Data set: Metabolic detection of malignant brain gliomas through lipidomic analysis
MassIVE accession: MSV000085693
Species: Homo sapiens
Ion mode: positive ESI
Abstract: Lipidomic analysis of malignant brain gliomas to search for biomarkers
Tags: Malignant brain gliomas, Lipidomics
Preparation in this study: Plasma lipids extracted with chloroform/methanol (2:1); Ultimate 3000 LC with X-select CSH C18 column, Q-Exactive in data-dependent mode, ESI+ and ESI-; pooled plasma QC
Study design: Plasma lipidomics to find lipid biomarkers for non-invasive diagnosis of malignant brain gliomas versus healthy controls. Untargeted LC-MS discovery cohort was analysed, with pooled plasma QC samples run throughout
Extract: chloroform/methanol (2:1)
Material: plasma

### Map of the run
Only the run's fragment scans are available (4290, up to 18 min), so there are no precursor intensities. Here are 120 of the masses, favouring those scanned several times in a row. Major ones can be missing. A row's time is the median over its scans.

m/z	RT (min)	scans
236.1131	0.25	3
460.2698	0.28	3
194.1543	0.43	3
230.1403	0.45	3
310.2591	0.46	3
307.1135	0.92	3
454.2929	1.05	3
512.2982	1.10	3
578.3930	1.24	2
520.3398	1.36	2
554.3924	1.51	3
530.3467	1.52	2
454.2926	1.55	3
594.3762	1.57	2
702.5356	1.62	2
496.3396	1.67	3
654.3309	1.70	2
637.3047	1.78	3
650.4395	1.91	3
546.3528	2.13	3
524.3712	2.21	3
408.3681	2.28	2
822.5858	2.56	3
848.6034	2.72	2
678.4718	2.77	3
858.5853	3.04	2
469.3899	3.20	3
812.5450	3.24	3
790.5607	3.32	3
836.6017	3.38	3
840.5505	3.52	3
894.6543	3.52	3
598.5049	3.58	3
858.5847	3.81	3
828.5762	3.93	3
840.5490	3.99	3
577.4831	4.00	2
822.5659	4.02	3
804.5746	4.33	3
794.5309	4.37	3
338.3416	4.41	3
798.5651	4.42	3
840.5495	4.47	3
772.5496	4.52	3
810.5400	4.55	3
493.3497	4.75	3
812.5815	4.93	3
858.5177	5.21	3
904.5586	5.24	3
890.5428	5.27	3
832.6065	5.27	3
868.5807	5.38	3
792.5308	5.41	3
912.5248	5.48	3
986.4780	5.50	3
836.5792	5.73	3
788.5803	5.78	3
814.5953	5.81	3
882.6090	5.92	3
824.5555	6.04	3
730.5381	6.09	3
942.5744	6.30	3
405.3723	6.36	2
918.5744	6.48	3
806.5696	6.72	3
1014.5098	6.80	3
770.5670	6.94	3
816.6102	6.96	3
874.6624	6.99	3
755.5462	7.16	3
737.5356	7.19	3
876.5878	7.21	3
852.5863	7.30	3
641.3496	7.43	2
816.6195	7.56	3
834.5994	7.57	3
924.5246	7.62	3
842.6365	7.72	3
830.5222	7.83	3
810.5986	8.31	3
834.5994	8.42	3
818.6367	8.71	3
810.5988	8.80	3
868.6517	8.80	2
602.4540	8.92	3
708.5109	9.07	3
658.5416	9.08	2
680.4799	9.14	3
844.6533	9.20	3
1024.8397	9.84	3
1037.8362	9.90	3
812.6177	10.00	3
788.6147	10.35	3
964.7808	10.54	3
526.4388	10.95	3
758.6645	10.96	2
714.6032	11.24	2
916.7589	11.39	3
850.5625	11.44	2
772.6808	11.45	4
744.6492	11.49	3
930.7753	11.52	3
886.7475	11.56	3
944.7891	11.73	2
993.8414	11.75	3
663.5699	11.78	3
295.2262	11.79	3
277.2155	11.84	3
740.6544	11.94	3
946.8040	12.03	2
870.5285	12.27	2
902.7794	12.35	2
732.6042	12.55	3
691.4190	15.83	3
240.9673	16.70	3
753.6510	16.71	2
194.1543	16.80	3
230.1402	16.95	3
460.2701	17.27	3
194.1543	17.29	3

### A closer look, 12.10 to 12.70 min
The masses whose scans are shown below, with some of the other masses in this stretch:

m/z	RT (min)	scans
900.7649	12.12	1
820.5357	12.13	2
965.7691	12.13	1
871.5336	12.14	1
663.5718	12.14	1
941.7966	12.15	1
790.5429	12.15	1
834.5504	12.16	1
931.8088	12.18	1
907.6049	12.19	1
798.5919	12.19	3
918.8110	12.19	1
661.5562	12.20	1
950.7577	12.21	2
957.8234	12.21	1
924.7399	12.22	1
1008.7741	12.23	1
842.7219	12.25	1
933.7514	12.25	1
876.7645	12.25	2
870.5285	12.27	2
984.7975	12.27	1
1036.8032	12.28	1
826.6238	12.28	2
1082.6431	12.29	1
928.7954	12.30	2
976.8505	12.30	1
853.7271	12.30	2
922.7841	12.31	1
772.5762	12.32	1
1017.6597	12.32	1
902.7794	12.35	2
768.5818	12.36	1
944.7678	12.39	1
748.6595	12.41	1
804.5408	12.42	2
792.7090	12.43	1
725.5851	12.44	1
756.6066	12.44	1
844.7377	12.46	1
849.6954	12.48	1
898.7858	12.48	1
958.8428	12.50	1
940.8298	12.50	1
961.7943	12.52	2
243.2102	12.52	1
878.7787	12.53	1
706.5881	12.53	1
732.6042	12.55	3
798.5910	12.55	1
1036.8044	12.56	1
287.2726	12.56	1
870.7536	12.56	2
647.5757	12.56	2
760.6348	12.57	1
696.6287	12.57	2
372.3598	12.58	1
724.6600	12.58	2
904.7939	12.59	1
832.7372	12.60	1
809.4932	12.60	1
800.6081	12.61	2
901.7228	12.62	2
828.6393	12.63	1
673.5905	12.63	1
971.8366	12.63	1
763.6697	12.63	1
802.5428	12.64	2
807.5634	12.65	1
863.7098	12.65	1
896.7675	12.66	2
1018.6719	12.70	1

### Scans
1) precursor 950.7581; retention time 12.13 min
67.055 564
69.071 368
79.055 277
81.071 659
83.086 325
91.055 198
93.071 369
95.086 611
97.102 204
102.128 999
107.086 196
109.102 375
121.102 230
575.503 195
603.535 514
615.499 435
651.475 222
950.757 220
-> Tentative composition C63H100NO5+. Another ion of the same compound would help confirm this. Estimated probability 0.63.
Peak assignments: 950.757 C63H100NO5+ precursor | 651.475 C45H63O3+ | 603.535 C39H71O4+ | 575.503 C37H67O4+ | 121.102 C9H13+ | 109.102 C8H13+ | 107.086 C8H11+ | 102.128 C6H16N+ | 97.102 C7H13+ | 95.086 C7H11+ | 93.071 C7H9+ | 91.055 C7H7+ | 83.086 C6H11+ | 81.071 C6H9+ | 79.055 C6H7+ | 69.071 C5H9+ | 67.055 C5H7+

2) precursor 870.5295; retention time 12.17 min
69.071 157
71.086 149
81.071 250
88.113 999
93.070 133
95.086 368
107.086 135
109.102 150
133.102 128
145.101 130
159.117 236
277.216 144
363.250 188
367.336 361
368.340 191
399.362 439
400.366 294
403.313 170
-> Small ions: 159.117 C12H15+, 145.101 C11H13+, 133.102 C10H13+, 109.102 C8H13+, 107.086 C8H11+, 95.086 C7H11+, 93.070 C7H9+, 88.113 C5H14N+, 81.071 C6H9+, 71.086 C5H11+, 69.071 C5H9+.

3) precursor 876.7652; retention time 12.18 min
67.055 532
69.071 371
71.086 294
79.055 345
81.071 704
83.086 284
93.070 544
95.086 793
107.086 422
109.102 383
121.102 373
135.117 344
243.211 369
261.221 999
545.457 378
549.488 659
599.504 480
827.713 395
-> Tentative composition C54H102NO7+.
Peak assignments: 827.713 C53H95O6+ | 549.488 C35H65O4+ | 545.457 C35H61O4+ | 261.221 C18H29O+ | 243.211 C18H27+ | 135.117 C10H15+ | 121.102 C9H13+ | 109.102 C8H13+ | 107.086 C8H11+ | 95.086 C7H11+ | 93.070 C7H9+ | 83.086 C6H11+ | 81.071 C6H9+ | 79.055 C6H7+ | 71.086 C5H11+ | 69.071 C5H9+ | 67.055 C5H7+

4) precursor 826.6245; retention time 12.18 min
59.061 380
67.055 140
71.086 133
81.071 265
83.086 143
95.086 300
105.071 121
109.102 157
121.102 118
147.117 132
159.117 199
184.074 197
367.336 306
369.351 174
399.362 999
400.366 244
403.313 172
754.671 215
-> Small ions: 159.117 C12H15+, 147.117 C11H15+, 121.102 C9H13+, 109.102 C8H13+, 105.071 C8H9+, 95.086 C7H11+, 83.086 C6H11+, 81.071 C6H9+, 71.086 C5H11+, 67.055 C5H7+, 59.061 C2H7N2+.

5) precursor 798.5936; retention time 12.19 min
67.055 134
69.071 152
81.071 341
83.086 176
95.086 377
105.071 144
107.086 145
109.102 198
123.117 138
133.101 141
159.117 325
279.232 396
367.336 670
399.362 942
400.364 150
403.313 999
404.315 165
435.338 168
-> Small ions: 159.117 C12H15+, 133.101 C10H13+, 123.117 C9H15+, 109.102 C8H13+, 107.086 C8H11+, 105.071 C8H9+, 95.086 C7H11+, 83.086 C6H11+, 81.071 C6H9+, 69.071 C5H9+, 67.055 C5H7+.

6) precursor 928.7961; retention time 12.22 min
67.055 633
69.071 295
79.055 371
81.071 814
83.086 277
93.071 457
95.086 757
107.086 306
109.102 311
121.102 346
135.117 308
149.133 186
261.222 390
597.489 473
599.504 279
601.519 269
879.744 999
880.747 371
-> Tentative composition C58H106NO7+. Estimated probability 0.59.
Peak assignments: 879.744 C57H99O6+ | 601.519 C39H69O4+ | 599.504 C39H67O4+ | 597.489 C39H65O4+ | 261.222 C18H29O+ | 149.133 C11H17+ | 135.117 C10H15+ | 121.102 C9H13+ | 109.102 C8H13+ | 107.086 C8H11+ | 95.086 C7H11+ | 93.071 C7H9+ | 83.086 C6H11+ | 81.071 C6H9+ | 79.055 C6H7+ | 69.071 C5H9+ | 67.055 C5H7+

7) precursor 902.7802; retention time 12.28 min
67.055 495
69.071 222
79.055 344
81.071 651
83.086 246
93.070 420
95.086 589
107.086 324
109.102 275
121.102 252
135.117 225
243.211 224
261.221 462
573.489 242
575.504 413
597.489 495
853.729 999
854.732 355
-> Tentative composition C56H104NO7+. Estimated probability 0.74.
Peak assignments: 853.729 C55H97O6+ | 575.504 C37H67O4+ | 573.489 C37H65O4+ | 261.221 C18H29O+ | 243.211 C18H27+ | 135.117 C10H15+ | 121.102 C9H13+ | 109.102 C8H13+ | 107.086 C8H11+ | 95.086 C7H11+ | 93.070 C7H9+ | 83.086 C6H11+ | 81.071 C6H9+ | 79.055 C6H7+ | 69.071 C5H9+ | 67.055 C5H7+

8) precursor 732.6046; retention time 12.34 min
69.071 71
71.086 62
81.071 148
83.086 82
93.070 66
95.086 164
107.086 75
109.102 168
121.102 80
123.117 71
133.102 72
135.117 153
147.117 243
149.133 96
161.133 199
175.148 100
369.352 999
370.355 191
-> Small ions: 161.133 C12H17+, 149.133 C11H17+, 147.117 C11H15+, 135.117 C10H15+, 133.102 C10H13+, 123.117 C9H15+, 121.102 C9H13+, 109.102 C8H13+, 107.086 C8H11+, 95.086 C7H11+, 93.070 C7H9+, 83.086 C6H11+, 81.071 C6H9+, 71.086 C5H11+, 69.071 C5H9+.

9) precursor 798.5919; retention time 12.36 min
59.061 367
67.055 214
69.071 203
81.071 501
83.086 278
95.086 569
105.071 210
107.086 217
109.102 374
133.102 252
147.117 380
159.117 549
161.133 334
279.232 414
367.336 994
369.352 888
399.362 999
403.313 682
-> Small ions: 161.133 C12H17+, 159.117 C12H15+, 147.117 C11H15+, 133.102 C10H13+, 109.102 C8H13+, 107.086 C8H11+, 105.071 C8H9+, 95.086 C7H11+, 83.086 C6H11+, 81.071 C6H9+, 69.071 C5H9+, 67.055 C5H7+, 59.061 C2H7N2+.

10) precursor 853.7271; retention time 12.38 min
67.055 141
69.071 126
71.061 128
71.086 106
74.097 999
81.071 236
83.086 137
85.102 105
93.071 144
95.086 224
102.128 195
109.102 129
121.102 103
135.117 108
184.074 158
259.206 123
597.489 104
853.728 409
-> Tentative composition C53H98NaO6+. A better scan would help confirm this. Estimated probability 0.85.
Peak assignments: 853.728 C53H98NaO6+ precursor | 597.489 C37H66NaO4+ | 135.117 C10H15+ | 121.102 C9H13+ | 109.102 C8H13+ | 95.086 C7H11+ | 93.071 C7H9+ | 85.102 C6H13+ | 83.086 C6H11+ | 81.071 C6H9+ | 71.086 C5H11+ | 69.071 C5H9+ | 67.055 C5H7+

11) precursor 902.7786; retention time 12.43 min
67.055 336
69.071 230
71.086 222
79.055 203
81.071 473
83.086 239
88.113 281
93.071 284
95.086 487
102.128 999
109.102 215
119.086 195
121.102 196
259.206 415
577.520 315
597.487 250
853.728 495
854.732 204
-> Tentative composition C56H104NO7+. Estimated probability 0.74.
Peak assignments: 853.728 C55H97O6+ | 577.520 C37H69O4+ | 259.206 C18H27O+ | 121.102 C9H13+ | 119.086 C9H11+ | 109.102 C8H13+ | 95.086 C7H11+ | 93.071 C7H9+ | 83.086 C6H11+ | 81.071 C6H9+ | 79.055 C6H7+ | 71.086 C5H11+ | 69.071 C5H9+ | 67.055 C5H7+

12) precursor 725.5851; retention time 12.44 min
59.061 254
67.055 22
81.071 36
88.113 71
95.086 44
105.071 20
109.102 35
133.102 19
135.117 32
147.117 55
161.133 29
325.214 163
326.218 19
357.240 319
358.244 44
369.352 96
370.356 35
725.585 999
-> Tentative composition C48H78NaO3+. Estimated probability 0.52.
Peak assignments: 725.585 C48H78NaO3+ precursor | 357.240 C21H34NaO3+ | 325.214 C20H30NaO2+ | 161.133 C12H17+ | 147.117 C11H15+ | 135.117 C10H15+ | 133.102 C10H13+ | 109.102 C8H13+ | 105.071 C8H9+ | 95.086 C7H11+ | 81.071 C6H9+ | 67.055 C5H7+

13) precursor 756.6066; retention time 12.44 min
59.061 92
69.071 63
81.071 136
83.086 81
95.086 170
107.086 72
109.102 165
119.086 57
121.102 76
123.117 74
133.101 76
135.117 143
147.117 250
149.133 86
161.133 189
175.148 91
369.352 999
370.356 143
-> Small ions: 161.133 C12H17+, 149.133 C11H17+, 147.117 C11H15+, 135.117 C10H15+, 133.101 C10H13+, 123.117 C9H15+, 121.102 C9H13+, 119.086 C9H11+, 109.102 C8H13+, 107.086 C8H11+, 95.086 C7H11+, 83.086 C6H11+, 81.071 C6H9+, 69.071 C5H9+, 59.061 C2H7N2+.

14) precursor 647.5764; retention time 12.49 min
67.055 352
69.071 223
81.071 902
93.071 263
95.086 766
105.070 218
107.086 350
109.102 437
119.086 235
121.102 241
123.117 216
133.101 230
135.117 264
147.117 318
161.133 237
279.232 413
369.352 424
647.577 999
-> Tentatively the lipid CE 18:3 (C45H74O2, [M+H]+). Estimated probability 0.58.
Peak assignments: 647.577 C45H75O2+ precursor | 369.352 C27H45+ | 279.232 C18H31O2+ | 161.133 C12H17+ | 147.117 C11H15+ | 135.117 C10H15+ | 133.101 C10H13+ | 123.117 C9H15+ | 121.102 C9H13+ | 119.086 C9H11+ | 109.102 C8H13+ | 107.086 C8H11+ | 105.070 C8H9+ | 95.086 C7H11+ | 93.071 C7H9+ | 81.071 C6H9+ | 69.071 C5H9+ | 67.055 C5H7+

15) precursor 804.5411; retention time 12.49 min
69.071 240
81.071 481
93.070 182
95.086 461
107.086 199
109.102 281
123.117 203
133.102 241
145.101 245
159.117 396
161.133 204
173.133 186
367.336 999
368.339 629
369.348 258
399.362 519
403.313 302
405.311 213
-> Small ions: 173.133 C13H17+, 161.133 C12H17+, 159.117 C12H15+, 145.101 C11H13+, 133.102 C10H13+, 123.117 C9H15+, 109.102 C8H13+, 107.086 C8H11+, 95.086 C7H11+, 93.070 C7H9+, 81.071 C6H9+, 69.071 C5H9+.

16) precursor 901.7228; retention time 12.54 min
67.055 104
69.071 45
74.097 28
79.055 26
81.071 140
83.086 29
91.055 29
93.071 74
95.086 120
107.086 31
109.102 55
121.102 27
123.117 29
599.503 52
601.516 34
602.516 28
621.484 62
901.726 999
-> Tentative composition C57H98NaO6+.
Peak assignments: 901.726 C57H98NaO6+ precursor | 621.484 C39H66NaO4+ | 601.516 C37H70NaO4+ | 123.117 C9H15+ | 121.102 C9H13+ | 109.102 C8H13+ | 107.086 C8H11+ | 95.086 C7H11+ | 93.071 C7H9+ | 91.055 C7H7+ | 83.086 C6H11+ | 81.071 C6H9+ | 79.055 C6H7+ | 69.071 C5H9+ | 67.055 C5H7+

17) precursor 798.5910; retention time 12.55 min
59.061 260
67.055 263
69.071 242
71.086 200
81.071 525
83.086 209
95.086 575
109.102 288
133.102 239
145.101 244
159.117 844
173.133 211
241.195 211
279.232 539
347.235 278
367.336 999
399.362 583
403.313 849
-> Small ions: 159.117 C12H15+, 145.101 C11H13+, 133.102 C10H13+, 109.102 C8H13+, 95.086 C7H11+, 83.086 C6H11+, 81.071 C6H9+, 71.086 C5H11+, 69.071 C5H9+, 67.055 C5H7+, 59.061 C2H7N2+.

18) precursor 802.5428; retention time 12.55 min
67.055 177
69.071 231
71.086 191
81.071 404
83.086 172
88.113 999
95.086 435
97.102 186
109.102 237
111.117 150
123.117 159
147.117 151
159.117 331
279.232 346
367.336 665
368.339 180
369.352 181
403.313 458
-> Small ions: 159.117 C12H15+, 147.117 C11H15+, 123.117 C9H15+, 111.117 C8H15+, 109.102 C8H13+, 97.102 C7H13+, 95.086 C7H11+, 88.113 C5H14N+, 83.086 C6H11+, 81.071 C6H9+, 71.086 C5H11+, 69.071 C5H9+, 67.055 C5H7+.

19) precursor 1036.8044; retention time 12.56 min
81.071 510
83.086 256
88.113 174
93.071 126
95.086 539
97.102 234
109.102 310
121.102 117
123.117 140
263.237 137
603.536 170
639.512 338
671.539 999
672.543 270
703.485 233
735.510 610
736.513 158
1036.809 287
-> Small ions: 123.117 C9H15+, 121.102 C9H13+, 109.102 C8H13+, 97.102 C7H13+, 95.086 C7H11+, 93.071 C7H9+, 88.113 C5H14N+, 83.086 C6H11+, 81.071 C6H9+.

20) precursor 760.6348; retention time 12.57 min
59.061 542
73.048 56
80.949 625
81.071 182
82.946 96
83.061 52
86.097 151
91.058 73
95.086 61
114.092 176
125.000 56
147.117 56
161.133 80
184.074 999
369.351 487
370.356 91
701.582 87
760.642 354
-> Small ions: 161.133 C12H17+, 147.117 C11H15+, 95.086 C7H11+, 86.097 C5H12N+, 83.061 C4H7N2+, 81.071 C6H9+, 59.061 C2H7N2+.

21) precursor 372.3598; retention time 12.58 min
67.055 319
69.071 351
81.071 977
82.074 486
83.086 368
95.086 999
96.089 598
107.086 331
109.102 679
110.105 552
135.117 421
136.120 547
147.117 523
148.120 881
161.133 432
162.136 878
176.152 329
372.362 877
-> Small ions: 161.133 C12H17+, 147.117 C11H15+, 135.117 C10H15+, 109.102 C8H13+, 107.086 C8H11+, 95.086 C7H11+, 83.086 C6H11+, 81.071 C6H9+, 69.071 C5H9+, 67.055 C5H7+.

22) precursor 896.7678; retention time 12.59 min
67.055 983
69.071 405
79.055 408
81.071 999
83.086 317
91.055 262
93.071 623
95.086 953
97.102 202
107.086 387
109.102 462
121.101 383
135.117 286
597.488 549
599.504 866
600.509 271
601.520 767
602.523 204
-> triacylglycerol; TG 54:6; C57H98O6; [M+NH4]+.
Peak assignments: 601.520 C39H69O4+ | 599.504 C39H67O4+ | 597.488 C39H65O4+ | 135.117 C10H15+ | 121.101 C9H13+ | 109.102 C8H13+ | 107.086 C8H11+ | 97.102 C7H13+ | 95.086 C7H11+ | 93.071 C7H9+ | 91.055 C7H7+ | 83.086 C6H11+ | 81.071 C6H9+ | 79.055 C6H7+ | 69.071 C5H9+ | 67.055 C5H7+

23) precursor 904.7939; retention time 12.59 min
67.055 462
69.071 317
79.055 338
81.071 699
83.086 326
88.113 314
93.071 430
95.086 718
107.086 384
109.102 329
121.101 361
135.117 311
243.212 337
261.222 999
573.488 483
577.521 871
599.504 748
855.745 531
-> Tentative composition C56H106NO7+. Estimated probability 0.83.
Peak assignments: 855.745 C55H99O6+ | 577.521 C37H69O4+ | 573.488 C37H65O4+ | 261.222 C18H29O+ | 243.212 C18H27+ | 135.117 C10H15+ | 121.101 C9H13+ | 109.102 C8H13+ | 107.086 C8H11+ | 95.086 C7H11+ | 93.071 C7H9+ | 83.086 C6H11+ | 81.071 C6H9+ | 79.055 C6H7+ | 69.071 C5H9+ | 67.055 C5H7+

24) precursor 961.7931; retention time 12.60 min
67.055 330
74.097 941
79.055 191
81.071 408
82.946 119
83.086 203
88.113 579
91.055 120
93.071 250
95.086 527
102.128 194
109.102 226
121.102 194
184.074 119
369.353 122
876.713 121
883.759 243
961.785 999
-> Small ions: 121.102 C9H13+, 109.102 C8H13+, 102.128 C6H16N+, 95.086 C7H11+, 93.071 C7H9+, 91.055 C7H7+, 88.113 C5H14N+, 83.086 C6H11+, 81.071 C6H9+, 79.055 C6H7+, 74.097 C4H12N+, 67.055 C5H7+.

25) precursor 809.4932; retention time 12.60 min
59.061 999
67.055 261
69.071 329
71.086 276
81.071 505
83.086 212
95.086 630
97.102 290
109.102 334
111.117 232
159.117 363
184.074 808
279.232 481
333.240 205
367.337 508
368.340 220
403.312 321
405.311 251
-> Small ions: 159.117 C12H15+, 111.117 C8H15+, 109.102 C8H13+, 97.102 C7H13+, 95.086 C7H11+, 83.086 C6H11+, 81.071 C6H9+, 71.086 C5H11+, 69.071 C5H9+, 67.055 C5H7+, 59.061 C2H7N2+.

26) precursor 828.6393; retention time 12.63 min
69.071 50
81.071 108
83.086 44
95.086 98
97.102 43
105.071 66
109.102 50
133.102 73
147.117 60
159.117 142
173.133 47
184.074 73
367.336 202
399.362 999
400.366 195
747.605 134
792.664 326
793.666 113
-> Precursor loses HCl to 792.664. Small ions: 159.117 C12H15+, 147.117 C11H15+, 133.102 C10H13+, 109.102 C8H13+, 105.071 C8H9+, 95.086 C7H11+, 81.071 C6H9+, 69.071 C5H9+.

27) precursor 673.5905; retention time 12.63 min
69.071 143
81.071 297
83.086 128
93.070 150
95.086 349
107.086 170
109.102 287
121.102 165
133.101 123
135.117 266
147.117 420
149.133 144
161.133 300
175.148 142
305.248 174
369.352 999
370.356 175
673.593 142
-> Probably CE 20:4, C47H76O2, as [M+H]+. Estimated probability 0.83.
Peak assignments: 673.593 C47H77O2+ precursor | 369.352 C27H45+ | 305.248 C20H33O2+ | 175.148 C13H19+ | 161.133 C12H17+ | 149.133 C11H17+ | 147.117 C11H15+ | 135.117 C10H15+ | 133.101 C10H13+ | 121.102 C9H13+ | 109.102 C8H13+ | 107.086 C8H11+ | 95.086 C7H11+ | 93.070 C7H9+ | 83.086 C6H11+ | 81.071 C6H9+ | 69.071 C5H9+

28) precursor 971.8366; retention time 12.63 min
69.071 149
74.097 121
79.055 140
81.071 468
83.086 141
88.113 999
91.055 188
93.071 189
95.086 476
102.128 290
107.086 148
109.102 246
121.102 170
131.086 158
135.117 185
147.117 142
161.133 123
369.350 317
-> Tentative composition C60H111N2O7+. Another ion of the same compound would help confirm this. Estimated probability 0.50.
Peak assignments: 369.350 C22H45N2O2+ | 161.133 C12H17+ | 147.117 C11H15+ | 135.117 C10H15+ | 131.086 C10H11+ | 121.102 C9H13+ | 109.102 C8H13+ | 107.086 C8H11+ | 102.128 C6H16N+ | 95.086 C7H11+ | 93.071 C7H9+ | 91.055 C7H7+ | 88.113 C5H14N+ | 83.086 C6H11+ | 81.071 C6H9+ | 79.055 C6H7+ | 74.097 C4H12N+ | 69.071 C5H9+

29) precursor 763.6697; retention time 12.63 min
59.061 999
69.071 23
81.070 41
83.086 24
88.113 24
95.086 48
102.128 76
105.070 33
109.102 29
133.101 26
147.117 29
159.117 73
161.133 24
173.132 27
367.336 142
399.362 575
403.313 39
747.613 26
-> Small ions: 159.117 C12H15+, 102.128 C6H16N+, 59.061 C2H7N2+.

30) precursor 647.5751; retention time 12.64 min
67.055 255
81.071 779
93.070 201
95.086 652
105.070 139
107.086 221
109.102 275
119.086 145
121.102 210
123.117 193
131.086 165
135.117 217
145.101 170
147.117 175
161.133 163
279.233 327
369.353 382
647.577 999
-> Tentatively the lipid CE 18:3 (C45H74O2, [M+H]+). Estimated probability 0.58.
Peak assignments: 647.577 C45H75O2+ precursor | 369.353 C27H45+ | 279.233 C18H31O2+ | 161.133 C12H17+ | 147.117 C11H15+ | 145.101 C11H13+ | 135.117 C10H15+ | 131.086 C10H11+ | 123.117 C9H15+ | 121.102 C9H13+ | 119.086 C9H11+ | 109.102 C8H13+ | 107.086 C8H11+ | 105.070 C8H9+ | 95.086 C7H11+ | 93.070 C7H9+ | 81.071 C6H9+ | 67.055 C5H7+

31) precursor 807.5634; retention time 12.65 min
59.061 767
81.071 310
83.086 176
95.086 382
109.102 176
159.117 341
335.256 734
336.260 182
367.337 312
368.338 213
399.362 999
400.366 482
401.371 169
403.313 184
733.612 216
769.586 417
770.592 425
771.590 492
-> Precursor loses HCl to 771.590. Small ions: 159.117 C12H15+, 109.102 C8H13+, 95.086 C7H11+, 83.086 C6H11+, 81.071 C6H9+, 59.061 C2H7N2+.

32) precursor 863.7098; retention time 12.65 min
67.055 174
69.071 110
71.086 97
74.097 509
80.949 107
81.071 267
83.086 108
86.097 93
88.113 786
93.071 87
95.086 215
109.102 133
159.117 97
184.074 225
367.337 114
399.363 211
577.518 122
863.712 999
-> Small ions: 159.117 C12H15+, 109.102 C8H13+, 95.086 C7H11+, 93.071 C7H9+, 88.113 C5H14N+, 86.097 C5H12N+, 83.086 C6H11+, 81.071 C6H9+, 74.097 C4H12N+, 71.086 C5H11+, 69.071 C5H9+, 67.055 C5H7+.

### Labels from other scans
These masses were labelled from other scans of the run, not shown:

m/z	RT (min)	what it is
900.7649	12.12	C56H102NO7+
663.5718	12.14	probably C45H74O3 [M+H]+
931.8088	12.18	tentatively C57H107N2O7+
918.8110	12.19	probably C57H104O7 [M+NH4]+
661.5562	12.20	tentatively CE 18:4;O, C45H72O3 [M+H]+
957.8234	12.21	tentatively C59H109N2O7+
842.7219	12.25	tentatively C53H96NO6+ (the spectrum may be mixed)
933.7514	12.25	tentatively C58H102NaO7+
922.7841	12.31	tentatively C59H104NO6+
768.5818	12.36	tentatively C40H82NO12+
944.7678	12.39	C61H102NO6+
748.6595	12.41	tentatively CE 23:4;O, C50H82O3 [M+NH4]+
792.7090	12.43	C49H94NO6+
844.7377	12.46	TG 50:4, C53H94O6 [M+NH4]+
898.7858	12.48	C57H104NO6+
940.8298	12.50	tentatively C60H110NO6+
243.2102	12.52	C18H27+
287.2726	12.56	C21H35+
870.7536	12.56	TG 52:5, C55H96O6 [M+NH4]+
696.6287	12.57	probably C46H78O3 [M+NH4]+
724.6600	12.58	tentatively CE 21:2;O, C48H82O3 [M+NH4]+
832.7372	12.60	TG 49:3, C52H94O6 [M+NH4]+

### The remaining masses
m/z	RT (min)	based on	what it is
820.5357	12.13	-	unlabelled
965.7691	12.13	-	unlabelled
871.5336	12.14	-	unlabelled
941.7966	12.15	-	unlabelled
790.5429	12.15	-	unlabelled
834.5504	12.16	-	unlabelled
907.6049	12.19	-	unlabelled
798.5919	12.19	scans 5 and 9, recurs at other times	unlabelled (perhaps background, or a peak's tail)
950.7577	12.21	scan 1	tentatively C63H100NO5+
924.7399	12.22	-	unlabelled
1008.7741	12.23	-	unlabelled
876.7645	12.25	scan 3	tentatively C54H102NO7+
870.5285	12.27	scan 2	unlabelled
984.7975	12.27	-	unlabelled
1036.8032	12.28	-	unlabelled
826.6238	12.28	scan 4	unlabelled
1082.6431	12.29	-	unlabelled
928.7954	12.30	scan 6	tentatively C58H106NO7+
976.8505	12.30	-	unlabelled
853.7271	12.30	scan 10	tentatively C53H98NaO6+
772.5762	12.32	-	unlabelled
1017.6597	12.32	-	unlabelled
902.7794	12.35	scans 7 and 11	tentatively C56H104NO7+
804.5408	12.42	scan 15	unlabelled
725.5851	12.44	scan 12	tentatively C48H78NaO3+
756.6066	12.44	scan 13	unlabelled
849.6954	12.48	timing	probably [M+Na]+ of the molecule that gives 844.7377 (TG 50:4)
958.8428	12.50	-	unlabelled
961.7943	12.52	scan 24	unlabelled
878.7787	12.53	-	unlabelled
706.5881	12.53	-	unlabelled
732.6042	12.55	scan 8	unlabelled
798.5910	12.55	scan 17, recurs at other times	unlabelled (perhaps background, or a peak's tail)
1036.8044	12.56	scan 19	unlabelled
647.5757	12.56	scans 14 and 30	tentatively CE 18:3, C45H74O2 [M+H]+
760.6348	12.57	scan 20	unlabelled
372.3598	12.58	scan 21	unlabelled
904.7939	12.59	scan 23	tentatively C56H106NO7+
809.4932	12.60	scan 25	unlabelled
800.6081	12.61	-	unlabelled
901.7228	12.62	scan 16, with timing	probably [M+Na]+ of the molecule that gives 896.7675 (TG 54:6)
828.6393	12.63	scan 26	unlabelled
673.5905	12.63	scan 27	likely CE 20:4, C47H76O2 [M+H]+
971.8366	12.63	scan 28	tentatively C60H111N2O7+
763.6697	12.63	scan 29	unlabelled
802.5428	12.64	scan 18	unlabelled
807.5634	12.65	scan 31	unlabelled
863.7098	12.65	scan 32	unlabelled
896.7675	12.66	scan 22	TG 54:6, C57H98O6 [M+NH4]+
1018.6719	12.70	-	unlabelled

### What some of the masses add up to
- At 12.46 min, 2 masses probably come from one molecule, TG 50:4 (C53H94O6): 844.7377 [M+NH4]+ and 849.6954 [M+Na]+.
- At 12.66 min, 2 masses probably come from one molecule, TG 54:6 (C57H98O6): 896.7675 [M+NH4]+ and 901.7228 [M+Na]+.